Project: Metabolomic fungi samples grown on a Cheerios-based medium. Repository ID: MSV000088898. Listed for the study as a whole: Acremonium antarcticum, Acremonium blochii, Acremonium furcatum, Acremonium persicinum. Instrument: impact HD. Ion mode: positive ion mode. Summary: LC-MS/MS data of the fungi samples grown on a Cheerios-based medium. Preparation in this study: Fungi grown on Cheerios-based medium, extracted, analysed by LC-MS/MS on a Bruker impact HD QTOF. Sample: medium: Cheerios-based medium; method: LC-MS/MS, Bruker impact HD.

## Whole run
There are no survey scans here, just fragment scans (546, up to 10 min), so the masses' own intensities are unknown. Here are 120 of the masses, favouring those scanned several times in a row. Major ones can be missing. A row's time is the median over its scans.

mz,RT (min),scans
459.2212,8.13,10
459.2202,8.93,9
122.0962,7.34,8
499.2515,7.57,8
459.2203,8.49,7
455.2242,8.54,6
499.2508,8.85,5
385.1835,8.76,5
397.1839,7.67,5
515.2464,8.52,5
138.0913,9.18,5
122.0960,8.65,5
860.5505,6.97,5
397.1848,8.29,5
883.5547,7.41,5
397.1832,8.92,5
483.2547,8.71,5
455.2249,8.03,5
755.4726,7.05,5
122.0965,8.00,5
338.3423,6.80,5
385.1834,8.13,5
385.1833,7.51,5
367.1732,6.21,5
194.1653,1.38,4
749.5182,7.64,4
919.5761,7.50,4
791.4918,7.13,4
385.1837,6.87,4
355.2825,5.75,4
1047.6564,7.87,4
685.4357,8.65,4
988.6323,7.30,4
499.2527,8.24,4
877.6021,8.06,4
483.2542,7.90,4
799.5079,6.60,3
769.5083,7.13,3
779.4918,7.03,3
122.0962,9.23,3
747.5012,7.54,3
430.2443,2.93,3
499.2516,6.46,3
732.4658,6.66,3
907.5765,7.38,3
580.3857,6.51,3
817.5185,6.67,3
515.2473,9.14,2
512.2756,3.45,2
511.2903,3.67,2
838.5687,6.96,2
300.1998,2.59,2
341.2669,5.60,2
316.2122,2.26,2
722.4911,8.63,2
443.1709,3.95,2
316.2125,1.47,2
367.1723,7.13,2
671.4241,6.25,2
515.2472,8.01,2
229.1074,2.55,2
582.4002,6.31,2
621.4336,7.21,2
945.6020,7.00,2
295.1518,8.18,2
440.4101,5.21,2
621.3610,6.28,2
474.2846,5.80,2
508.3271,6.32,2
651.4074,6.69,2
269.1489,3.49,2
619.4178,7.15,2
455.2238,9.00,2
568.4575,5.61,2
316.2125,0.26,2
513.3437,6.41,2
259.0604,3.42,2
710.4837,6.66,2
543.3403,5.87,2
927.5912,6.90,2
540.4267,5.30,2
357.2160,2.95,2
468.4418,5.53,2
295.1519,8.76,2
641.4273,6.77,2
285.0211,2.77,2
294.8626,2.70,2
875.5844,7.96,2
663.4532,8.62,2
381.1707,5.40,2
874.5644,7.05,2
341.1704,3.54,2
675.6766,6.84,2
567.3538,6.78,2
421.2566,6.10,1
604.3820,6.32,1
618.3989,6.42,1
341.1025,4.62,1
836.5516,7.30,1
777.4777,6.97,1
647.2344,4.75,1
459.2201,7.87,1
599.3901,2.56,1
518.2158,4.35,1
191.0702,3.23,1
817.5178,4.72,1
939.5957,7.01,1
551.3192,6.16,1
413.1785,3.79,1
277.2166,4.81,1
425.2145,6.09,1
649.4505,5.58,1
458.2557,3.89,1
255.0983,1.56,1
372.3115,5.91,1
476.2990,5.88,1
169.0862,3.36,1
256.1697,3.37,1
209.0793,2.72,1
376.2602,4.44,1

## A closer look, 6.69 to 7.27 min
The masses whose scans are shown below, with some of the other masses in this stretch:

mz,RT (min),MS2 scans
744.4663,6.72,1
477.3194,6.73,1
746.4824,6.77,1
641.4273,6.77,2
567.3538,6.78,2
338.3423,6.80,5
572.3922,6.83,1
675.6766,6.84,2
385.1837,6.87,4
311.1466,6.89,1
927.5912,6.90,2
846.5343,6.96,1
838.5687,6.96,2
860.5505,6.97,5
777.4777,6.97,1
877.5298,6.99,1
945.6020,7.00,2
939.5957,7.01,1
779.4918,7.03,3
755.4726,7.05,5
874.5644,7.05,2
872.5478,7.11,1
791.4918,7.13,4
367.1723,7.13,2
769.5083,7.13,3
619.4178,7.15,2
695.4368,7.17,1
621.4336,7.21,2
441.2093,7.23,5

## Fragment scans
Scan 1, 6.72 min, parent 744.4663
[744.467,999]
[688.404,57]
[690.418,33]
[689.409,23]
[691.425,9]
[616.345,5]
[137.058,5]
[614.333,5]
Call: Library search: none. Ranked ion formulas (unconfirmed): C40H67NNaO10+, score 0.19. Neutral losses: C4H8 to 688.404.

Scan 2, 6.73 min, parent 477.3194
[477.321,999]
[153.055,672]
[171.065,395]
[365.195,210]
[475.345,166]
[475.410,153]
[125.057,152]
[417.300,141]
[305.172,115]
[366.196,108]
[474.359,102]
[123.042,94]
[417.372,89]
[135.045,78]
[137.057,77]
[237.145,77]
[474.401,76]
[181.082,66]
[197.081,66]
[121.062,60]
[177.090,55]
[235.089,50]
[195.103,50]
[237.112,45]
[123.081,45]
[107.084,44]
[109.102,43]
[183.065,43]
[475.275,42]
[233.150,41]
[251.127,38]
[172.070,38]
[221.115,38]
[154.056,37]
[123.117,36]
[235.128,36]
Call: Ion C26H46NaO6+, likely [M+Na]+ of C26H46O6; structure open. Estimated probability 0.84.
Candidates for C26H46O6 [M+Na]+, with the chance of each:
CCCCC(CC)COC(=O)C1CCC(OC(C)=O)CC1C(=O)OCC(CC)CCCC (in silico), p=6%
CCCCC(CC)COC(=O)C1CC(OC(C)=O)CC(C(=O)OCC(CC)CCCC)C1 (in silico), p=4%
other, p=90%
Peak assignments:
m/z 477.321 C26H46NaO6+ precursor
m/z 365.195 C18H30NaO6+
m/z 305.172 C16H26NaO4+
m/z 251.127 C14H19O4+
m/z 237.145 C12H22NaO3+
m/z 237.112 C13H17O4+
m/z 233.150 C13H22NaO2+
m/z 221.115 C11H18NaO3+
m/z 197.081 C10H13O4+
m/z 183.065 C9H11O4+
m/z 181.082 C8H14NaO3+
m/z 177.090 C11H13O2+
m/z 171.065 C8H11O4+
m/z 153.055 C8H9O3+
m/z 135.045 C8H7O2+
m/z 125.057 C5H10NaO2+
m/z 123.117 C9H15+
m/z 121.062 C6H10NaO+
m/z 109.102 C8H13+

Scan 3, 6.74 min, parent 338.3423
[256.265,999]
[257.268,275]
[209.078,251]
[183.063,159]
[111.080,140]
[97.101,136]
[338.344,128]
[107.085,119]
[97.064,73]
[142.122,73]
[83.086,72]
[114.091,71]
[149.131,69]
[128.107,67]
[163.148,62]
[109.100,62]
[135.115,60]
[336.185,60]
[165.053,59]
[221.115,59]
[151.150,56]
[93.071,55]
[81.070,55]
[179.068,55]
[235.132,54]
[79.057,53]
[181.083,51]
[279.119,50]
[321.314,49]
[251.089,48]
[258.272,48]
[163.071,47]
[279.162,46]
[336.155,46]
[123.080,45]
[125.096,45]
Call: Ion C22H44NO+, likely [M+H]+ of C22H43NO; structure open. Estimated probability 1.00.
Peak assignments:
m/z 338.344 C22H44NO+ precursor
m/z 321.314 C22H41O+ (NH3 lost)
m/z 256.265 C16H34NO+ (C6H10 lost)
m/z 163.148 C12H19+
m/z 149.131 C11H17+
m/z 142.122 C8H16NO+
m/z 128.107 C7H14NO+
m/z 125.096 C8H13O+
m/z 114.091 C6H12NO+
m/z 111.080 C7H11O+
m/z 109.100 C8H13+
m/z 107.085 C8H11+
m/z 97.101 C7H13+
m/z 97.064 C6H9O+
m/z 83.086 C6H11+
m/z 81.070 C6H9+

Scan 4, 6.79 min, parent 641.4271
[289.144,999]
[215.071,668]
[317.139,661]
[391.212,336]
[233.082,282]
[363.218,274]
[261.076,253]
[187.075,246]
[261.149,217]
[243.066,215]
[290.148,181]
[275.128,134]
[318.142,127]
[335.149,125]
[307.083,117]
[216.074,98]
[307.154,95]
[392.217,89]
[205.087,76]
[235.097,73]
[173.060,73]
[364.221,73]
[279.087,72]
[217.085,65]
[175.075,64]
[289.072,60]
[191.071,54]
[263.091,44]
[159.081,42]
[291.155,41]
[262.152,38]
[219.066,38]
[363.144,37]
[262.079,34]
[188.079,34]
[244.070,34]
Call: Tentative composition C35H61O10+. This ion alone may not settle the call. Estimated probability 0.67.
Peak assignments:
m/z 363.218 C21H31O5+
m/z 335.149 C18H23O6+
m/z 317.139 C18H21O5+
m/z 307.154 C17H23O5+
m/z 307.083 C15H15O7+
m/z 289.144 C17H21O4+
m/z 289.072 C15H13O6+
m/z 279.087 C14H15O6+
m/z 275.128 C16H19O4+
m/z 263.091 C14H15O5+
m/z 261.149 C16H21O3+
m/z 261.076 C14H13O5+
m/z 243.066 C14H11O4+
m/z 235.097 C13H15O4+
m/z 233.082 C13H13O4+
m/z 217.085 C13H13O3+
m/z 215.071 C13H11O3+
m/z 205.087 C12H13O3+
m/z 191.071 C11H11O3+
m/z 187.075 C12H11O2+
m/z 175.075 C11H11O2+
m/z 173.060 C11H9O2+
m/z 159.081 C11H11O+

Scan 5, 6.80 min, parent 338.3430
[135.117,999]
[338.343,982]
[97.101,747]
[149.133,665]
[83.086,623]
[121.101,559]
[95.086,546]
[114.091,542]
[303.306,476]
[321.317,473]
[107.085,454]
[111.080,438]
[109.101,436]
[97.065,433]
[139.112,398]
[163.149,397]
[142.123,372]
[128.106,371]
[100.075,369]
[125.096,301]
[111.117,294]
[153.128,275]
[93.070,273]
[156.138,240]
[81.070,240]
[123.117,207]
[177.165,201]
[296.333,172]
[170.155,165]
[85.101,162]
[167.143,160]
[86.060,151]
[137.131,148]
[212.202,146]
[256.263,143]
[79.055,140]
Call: The ion is C22H44NO+. Estimated probability 1.00. Likely class: Fatty Acyls.
Peak assignments:
m/z 338.343 C22H44NO+ precursor
m/z 321.317 C22H41O+ (NH3 lost)
m/z 303.306 C22H39+ (H2O + NH3 lost)
m/z 296.333 C20H42N+ (C2H2O lost)
m/z 256.263 C16H34NO+ (C6H10 lost)
m/z 212.202 C13H26NO+
m/z 170.155 C10H20NO+
m/z 167.143 C11H19O+
m/z 163.149 C12H19+
m/z 156.138 C9H18NO+
m/z 153.128 C10H17O+
m/z 149.133 C11H17+
m/z 142.123 C8H16NO+
m/z 139.112 C9H15O+
m/z 137.131 C10H17+
m/z 135.117 C10H15+
m/z 128.106 C7H14NO+
m/z 125.096 C8H13O+
m/z 123.117 C9H15+
m/z 121.101 C9H13+
m/z 114.091 C6H12NO+
m/z 111.117 C8H15+
m/z 111.080 C7H11O+
m/z 109.101 C8H13+
m/z 107.085 C8H11+
m/z 100.075 C5H10NO+
m/z 97.101 C7H13+
m/z 97.065 C6H9O+
m/z 95.086 C7H11+
m/z 93.070 C7H9+
m/z 86.060 C4H8NO+
m/z 85.101 C6H13+
m/z 83.086 C6H11+
m/z 81.070 C6H9+
m/z 79.055 C6H7+

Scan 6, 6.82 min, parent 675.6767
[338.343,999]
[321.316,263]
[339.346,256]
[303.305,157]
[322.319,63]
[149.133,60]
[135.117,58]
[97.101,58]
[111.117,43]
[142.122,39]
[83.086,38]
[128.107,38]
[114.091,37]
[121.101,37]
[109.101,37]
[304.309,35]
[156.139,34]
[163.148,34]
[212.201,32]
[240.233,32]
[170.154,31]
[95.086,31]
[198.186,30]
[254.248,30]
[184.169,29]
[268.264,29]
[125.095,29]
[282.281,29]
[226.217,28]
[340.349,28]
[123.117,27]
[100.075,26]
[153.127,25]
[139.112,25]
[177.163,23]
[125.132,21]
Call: Elutes with scan 3, and together they fit one molecule, C22H43NO, as [M+H]+ there and [2M+H]+ here. The ion is then C44H87N2O2+.
Peak assignments:
m/z 338.343 C22H44NO+
m/z 321.316 C22H41O+
m/z 303.305 C22H39+
m/z 149.133 C11H17+
m/z 135.117 C10H15+
m/z 111.117 C8H15+
m/z 97.101 C7H13+

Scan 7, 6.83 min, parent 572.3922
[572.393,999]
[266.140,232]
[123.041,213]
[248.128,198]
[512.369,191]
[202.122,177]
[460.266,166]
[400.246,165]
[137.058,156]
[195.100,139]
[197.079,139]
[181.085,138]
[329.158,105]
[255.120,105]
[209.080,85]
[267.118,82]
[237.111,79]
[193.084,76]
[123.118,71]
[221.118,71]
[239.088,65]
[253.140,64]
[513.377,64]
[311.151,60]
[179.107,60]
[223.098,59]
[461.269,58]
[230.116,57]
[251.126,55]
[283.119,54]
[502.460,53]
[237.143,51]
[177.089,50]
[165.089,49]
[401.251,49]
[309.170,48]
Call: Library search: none. Formula: undetermined. Neutral losses: C2H4O2 to 512.369. Small ions: 123.118 C9H15+.

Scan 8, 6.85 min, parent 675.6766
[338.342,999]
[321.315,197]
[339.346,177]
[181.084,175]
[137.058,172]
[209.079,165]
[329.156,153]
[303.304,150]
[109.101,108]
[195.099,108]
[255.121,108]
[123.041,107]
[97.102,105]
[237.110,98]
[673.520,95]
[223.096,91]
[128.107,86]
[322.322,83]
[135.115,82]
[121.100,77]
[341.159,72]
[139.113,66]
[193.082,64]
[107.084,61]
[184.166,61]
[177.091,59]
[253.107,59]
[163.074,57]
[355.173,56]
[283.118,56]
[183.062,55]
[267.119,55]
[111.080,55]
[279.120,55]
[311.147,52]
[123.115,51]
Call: Elutes with scan 3, and together they fit one molecule, C22H43NO, as [M+H]+ there and [2M+H]+ here. So this ion is probably C44H87N2O2+.
Peak assignments:
m/z 338.342 C22H44NO+
m/z 321.315 C22H41O+
m/z 303.304 C22H39+
m/z 177.091 C11H13O2+
m/z 163.074 C10H11O2+
m/z 139.113 C9H15O+
m/z 135.115 C10H15+
m/z 128.107 C7H14NO+
m/z 123.115 C9H15+
m/z 121.100 C9H13+
m/z 111.080 C7H11O+
m/z 109.101 C8H13+
m/z 107.084 C8H11+
m/z 97.102 C7H13+

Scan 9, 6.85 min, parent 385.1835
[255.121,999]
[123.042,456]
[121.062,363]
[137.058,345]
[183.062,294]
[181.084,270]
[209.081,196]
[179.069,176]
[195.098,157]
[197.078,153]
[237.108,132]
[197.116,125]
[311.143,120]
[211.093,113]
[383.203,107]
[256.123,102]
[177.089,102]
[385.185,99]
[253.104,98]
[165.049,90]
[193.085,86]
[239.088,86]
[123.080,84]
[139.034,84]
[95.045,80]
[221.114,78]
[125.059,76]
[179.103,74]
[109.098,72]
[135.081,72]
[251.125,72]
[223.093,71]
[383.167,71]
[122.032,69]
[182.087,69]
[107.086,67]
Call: Tentative composition C17H30NaO8+. Estimated probability 0.60.
Peak assignments:
m/z 385.185 C17H30NaO8+ precursor
m/z 311.143 C14H24NaO6+ (C3H6O2 lost)
m/z 253.104 C11H18NaO5+
m/z 239.088 C10H16NaO5+
m/z 237.108 C11H18NaO4+
m/z 223.093 C10H16NaO4+
m/z 221.114 C11H18NaO3+
m/z 211.093 C9H16NaO4+
m/z 197.078 C8H14NaO4+
m/z 195.098 C9H16NaO3+
m/z 193.085 C11H13O3+
m/z 183.062 C7H12NaO4+
m/z 179.103 C9H16NaO2+
m/z 179.069 C10H11O3+
m/z 177.089 C9H14NaO2+
m/z 135.081 C9H11O+
m/z 125.059 C7H9O2+
m/z 121.062 C6H10NaO+
m/z 107.086 C8H11+
m/z 95.045 C4H8NaO+

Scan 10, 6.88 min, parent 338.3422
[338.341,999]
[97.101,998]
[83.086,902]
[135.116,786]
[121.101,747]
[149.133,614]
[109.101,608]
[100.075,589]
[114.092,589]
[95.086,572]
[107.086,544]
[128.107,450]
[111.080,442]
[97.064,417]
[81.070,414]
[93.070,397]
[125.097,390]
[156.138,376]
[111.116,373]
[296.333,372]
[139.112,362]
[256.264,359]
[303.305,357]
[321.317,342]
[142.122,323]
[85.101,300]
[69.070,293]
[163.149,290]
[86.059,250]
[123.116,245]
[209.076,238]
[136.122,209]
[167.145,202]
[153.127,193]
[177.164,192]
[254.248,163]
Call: The ion is C22H44NO+. Estimated probability 1.00. Likely class: Fatty Acyls.
Peak assignments:
m/z 338.341 C22H44NO+ precursor
m/z 321.317 C22H41O+ (NH3 lost)
m/z 303.305 C22H39+ (H2O + NH3 lost)
m/z 296.333 C20H42N+ (C2H2O lost)
m/z 256.264 C16H34NO+ (C6H10 lost)
m/z 254.248 C16H32NO+ (C6H12 lost)
m/z 177.164 C13H21+
m/z 156.138 C9H18NO+
m/z 153.127 C10H17O+
m/z 149.133 C11H17+
m/z 142.122 C8H16NO+
m/z 139.112 C9H15O+
m/z 135.116 C10H15+
m/z 128.107 C7H14NO+
m/z 125.097 C8H13O+
m/z 123.116 C9H15+
m/z 121.101 C9H13+
m/z 114.092 C6H12NO+
m/z 111.116 C8H15+
m/z 111.080 C7H11O+
m/z 109.101 C8H13+
m/z 107.086 C8H11+
m/z 100.075 C5H10NO+
m/z 97.101 C7H13+
m/z 97.064 C6H9O+
m/z 95.086 C7H11+
m/z 93.070 C7H9+
m/z 86.059 C4H8NO+
m/z 85.101 C6H13+
m/z 83.086 C6H11+
m/z 81.070 C6H9+
m/z 69.070 C5H9+

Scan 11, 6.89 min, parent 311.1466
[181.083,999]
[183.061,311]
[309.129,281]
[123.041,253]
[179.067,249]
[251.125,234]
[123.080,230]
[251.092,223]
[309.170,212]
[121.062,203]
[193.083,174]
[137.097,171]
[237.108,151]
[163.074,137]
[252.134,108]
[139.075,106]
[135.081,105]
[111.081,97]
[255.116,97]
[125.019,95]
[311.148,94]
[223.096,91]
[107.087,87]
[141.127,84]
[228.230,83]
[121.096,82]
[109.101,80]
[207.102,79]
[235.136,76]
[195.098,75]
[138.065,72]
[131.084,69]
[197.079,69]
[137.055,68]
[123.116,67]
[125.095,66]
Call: Ion C14H24NaO6+, likely [M+Na]+ of C14H24O6; structure open. This scan alone may not settle the call. Estimated probability 0.79.
Peak assignments:
m/z 311.148 C14H24NaO6+ precursor
m/z 251.125 C12H20NaO4+ (C2H4O2 lost)
m/z 237.108 C11H18NaO4+ (C3H6O2 lost)
m/z 223.096 C12H15O4+
m/z 207.102 C12H15O3+
m/z 195.098 C9H16NaO3+
m/z 193.083 C9H14NaO3+
m/z 183.061 C7H12NaO4+
m/z 181.083 C8H14NaO3+
m/z 179.067 C8H12NaO3+
m/z 141.127 C9H17O+
m/z 139.075 C8H11O2+
m/z 135.081 C9H11O+
m/z 131.084 C10H11+
m/z 125.095 C8H13O+
m/z 125.019 C4H6NaO3+
m/z 123.116 C9H15+
m/z 121.062 C6H10NaO+
m/z 111.081 C7H11O+
m/z 109.101 C8H13+

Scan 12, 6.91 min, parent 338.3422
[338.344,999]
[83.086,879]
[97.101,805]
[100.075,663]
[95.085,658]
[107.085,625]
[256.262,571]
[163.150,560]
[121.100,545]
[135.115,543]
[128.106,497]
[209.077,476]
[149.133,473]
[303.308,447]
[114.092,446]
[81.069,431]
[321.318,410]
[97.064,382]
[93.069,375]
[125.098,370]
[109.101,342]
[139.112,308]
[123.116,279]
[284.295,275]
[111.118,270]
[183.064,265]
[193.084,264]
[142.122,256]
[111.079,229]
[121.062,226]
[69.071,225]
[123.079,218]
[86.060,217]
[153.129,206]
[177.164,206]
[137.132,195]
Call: Ion C22H44NO+, likely [M+H]+ of C22H43NO; structure open. Estimated probability 0.94.
Peak assignments:
m/z 338.344 C22H44NO+ precursor
m/z 284.295 C18H38NO+ (C4H6 lost)
m/z 256.262 C16H34NO+ (C6H10 lost)
m/z 177.164 C13H21+
m/z 149.133 C11H17+
m/z 142.122 C8H16NO+
m/z 139.112 C9H15O+
m/z 137.132 C10H17+
m/z 128.106 C7H14NO+
m/z 123.116 C9H15+
m/z 121.100 C9H13+
m/z 114.092 C6H12NO+
m/z 111.118 C8H15+
m/z 111.079 C7H11O+
m/z 109.101 C8H13+
m/z 107.085 C8H11+
m/z 100.075 C5H10NO+
m/z 97.101 C7H13+
m/z 97.064 C6H9O+
m/z 95.085 C7H11+
m/z 93.069 C7H9+
m/z 86.060 C4H8NO+
m/z 83.086 C6H11+
m/z 81.069 C6H9+

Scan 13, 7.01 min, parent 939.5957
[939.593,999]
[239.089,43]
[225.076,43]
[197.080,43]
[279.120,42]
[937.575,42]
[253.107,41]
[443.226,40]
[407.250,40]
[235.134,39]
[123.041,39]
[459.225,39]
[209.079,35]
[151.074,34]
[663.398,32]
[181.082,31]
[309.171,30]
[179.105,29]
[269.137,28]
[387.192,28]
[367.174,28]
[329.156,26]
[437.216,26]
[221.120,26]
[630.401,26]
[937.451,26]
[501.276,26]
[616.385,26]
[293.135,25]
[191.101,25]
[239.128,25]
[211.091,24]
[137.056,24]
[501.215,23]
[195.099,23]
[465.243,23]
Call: [M+Na]+ of C56H84O10; best candidate, uncertain: CC(C)(C)c1cc(CCC(=O)OCC(CO)(COC(=O)CCc2cc(C(C)(C)C)c(O)c(C(C)(C)C)c2)COC(=O)CCc2cc(C(C)(C)C)c(O)c(C(C)(C)C)c2)cc(C(C)(C)C)c1O. This ion alone may not settle the call. Estimated probability 0.59.
Peak assignments:
m/z 939.593 C56H84NaO10+ precursor
m/z 663.398 C42H56NaO5+
m/z 309.171 C17H25O5+
m/z 253.107 C13H17O5+
m/z 239.128 C13H19O4+
m/z 235.134 C14H19O3+
m/z 225.076 C11H13O5+
m/z 197.080 C10H13O4+
m/z 195.099 C9H16NaO3+
m/z 181.082 C8H14NaO3+

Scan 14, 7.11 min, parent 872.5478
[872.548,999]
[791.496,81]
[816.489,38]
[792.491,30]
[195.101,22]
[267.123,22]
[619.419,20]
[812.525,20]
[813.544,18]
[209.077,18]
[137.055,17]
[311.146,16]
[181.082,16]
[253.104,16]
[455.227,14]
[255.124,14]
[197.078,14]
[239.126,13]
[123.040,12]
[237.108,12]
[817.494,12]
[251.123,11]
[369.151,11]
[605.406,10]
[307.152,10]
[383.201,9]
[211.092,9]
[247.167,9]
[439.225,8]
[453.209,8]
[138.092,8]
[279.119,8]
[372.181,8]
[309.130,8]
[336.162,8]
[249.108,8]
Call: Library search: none. Formula: undetermined. Neutral losses: C2H4O2 to 812.525. Small ions: 138.092 C8H12NO+.

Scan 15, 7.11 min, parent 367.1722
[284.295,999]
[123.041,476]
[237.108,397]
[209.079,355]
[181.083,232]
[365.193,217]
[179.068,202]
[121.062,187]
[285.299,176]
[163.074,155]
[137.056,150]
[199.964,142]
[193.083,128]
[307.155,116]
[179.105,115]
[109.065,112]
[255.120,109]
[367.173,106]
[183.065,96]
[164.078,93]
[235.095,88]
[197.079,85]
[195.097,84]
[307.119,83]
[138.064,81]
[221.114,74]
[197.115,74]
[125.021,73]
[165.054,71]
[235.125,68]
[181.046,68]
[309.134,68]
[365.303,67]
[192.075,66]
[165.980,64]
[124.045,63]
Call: Tentative composition C19H27O7+. This scan alone may not settle the call. Some main peaks are unassigned, so the spectrum may be mixed.

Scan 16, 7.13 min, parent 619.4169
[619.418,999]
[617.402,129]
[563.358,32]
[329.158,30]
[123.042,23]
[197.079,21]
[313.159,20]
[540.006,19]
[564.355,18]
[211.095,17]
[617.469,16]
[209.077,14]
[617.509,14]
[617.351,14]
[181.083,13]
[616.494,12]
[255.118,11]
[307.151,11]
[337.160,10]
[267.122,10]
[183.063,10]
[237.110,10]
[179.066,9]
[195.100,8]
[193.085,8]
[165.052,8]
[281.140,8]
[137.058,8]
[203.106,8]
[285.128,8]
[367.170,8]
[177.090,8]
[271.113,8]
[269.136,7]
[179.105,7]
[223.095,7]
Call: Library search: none. Ranked ion formulas (unconfirmed): C34H60NaO8+, score 0.14.

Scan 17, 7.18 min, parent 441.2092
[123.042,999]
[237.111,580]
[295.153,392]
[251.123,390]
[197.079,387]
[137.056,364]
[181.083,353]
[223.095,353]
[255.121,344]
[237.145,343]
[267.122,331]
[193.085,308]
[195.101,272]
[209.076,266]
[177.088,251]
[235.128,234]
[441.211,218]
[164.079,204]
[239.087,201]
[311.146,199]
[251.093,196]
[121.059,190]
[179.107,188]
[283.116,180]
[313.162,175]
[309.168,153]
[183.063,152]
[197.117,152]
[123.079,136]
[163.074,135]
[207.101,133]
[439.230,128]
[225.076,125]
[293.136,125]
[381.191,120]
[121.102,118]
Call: Ion C20H34NaO9+, likely [M+Na]+ of C20H34O9; structure open. Estimated probability 0.82.
Peak assignments:
m/z 441.211 C20H34NaO9+ precursor
m/z 381.191 C20H29O7+
m/z 309.168 C15H26NaO5+
m/z 293.136 C14H22NaO5+
m/z 251.123 C12H20NaO4+
m/z 237.145 C12H22NaO3+
m/z 235.128 C12H20NaO3+
m/z 225.076 C11H13O5+
m/z 207.101 C12H15O3+
m/z 197.117 C11H17O3+
m/z 195.101 C11H15O3+
m/z 193.085 C11H13O3+
m/z 183.063 C7H12NaO4+
m/z 181.083 C8H14NaO3+
m/z 179.107 C11H15O2+
m/z 177.088 C9H14NaO2+
m/z 163.074 C10H11O2+
m/z 121.102 C9H13+

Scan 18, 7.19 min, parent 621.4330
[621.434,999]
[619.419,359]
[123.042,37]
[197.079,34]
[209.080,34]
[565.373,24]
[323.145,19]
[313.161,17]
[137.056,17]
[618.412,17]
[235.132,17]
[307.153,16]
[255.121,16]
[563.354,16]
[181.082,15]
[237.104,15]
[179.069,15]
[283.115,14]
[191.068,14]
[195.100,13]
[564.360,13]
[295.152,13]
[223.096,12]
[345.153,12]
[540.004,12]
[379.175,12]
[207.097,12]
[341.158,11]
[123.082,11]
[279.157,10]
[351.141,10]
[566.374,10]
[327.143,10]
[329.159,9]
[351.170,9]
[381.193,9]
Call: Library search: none. Ranked ion formulas (unconfirmed): C34H62NaO8+, score 0.09.

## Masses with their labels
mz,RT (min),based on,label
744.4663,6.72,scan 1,unassigned
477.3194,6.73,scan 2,probably C26H46O6 [M+Na]+
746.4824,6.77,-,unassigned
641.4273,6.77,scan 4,tentatively C35H61O10+
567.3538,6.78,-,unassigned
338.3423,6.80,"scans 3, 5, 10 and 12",probably C22H43NO [M+H]+
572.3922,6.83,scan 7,unassigned
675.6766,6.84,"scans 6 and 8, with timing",probably [2M+H]+ of the molecule that gives 338.3423 (C22H43NO)
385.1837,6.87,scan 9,tentatively C17H30NaO8+
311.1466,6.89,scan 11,probably C14H24O6 [M+Na]+
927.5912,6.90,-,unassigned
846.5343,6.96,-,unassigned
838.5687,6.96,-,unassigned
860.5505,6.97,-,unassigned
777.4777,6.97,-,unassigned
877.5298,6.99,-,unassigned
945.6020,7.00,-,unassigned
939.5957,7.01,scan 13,"tentatively CC(C)(C)c1cc(CCC(=O)OCC(CO)(COC(=O)CCc2cc(C(C)(C)C)c(O)c(C(C)(C)C)c2)COC(=O)CCc2cc(C(C)(C)C)c(O)c(C(C)(C)C)c2)cc(C(C)(C)C)c1O, C56H84O10 [M+Na]+, usually a lab contaminant"
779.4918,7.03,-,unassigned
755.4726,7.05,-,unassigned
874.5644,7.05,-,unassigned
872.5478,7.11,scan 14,unassigned
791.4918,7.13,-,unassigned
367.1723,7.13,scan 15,tentatively C19H27O7+ (the spectrum may be mixed)
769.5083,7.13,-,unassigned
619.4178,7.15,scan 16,unassigned
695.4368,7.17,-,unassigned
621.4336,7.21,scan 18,unassigned
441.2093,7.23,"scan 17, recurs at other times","probably C20H34O9 [M+Na]+ (perhaps background, or a peak's tail)"

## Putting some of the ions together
- At 6.80 min, 2 masses probably come from one molecule, C22H43NO: 338.3423 [M+H]+ and 675.6766 [2M+H]+.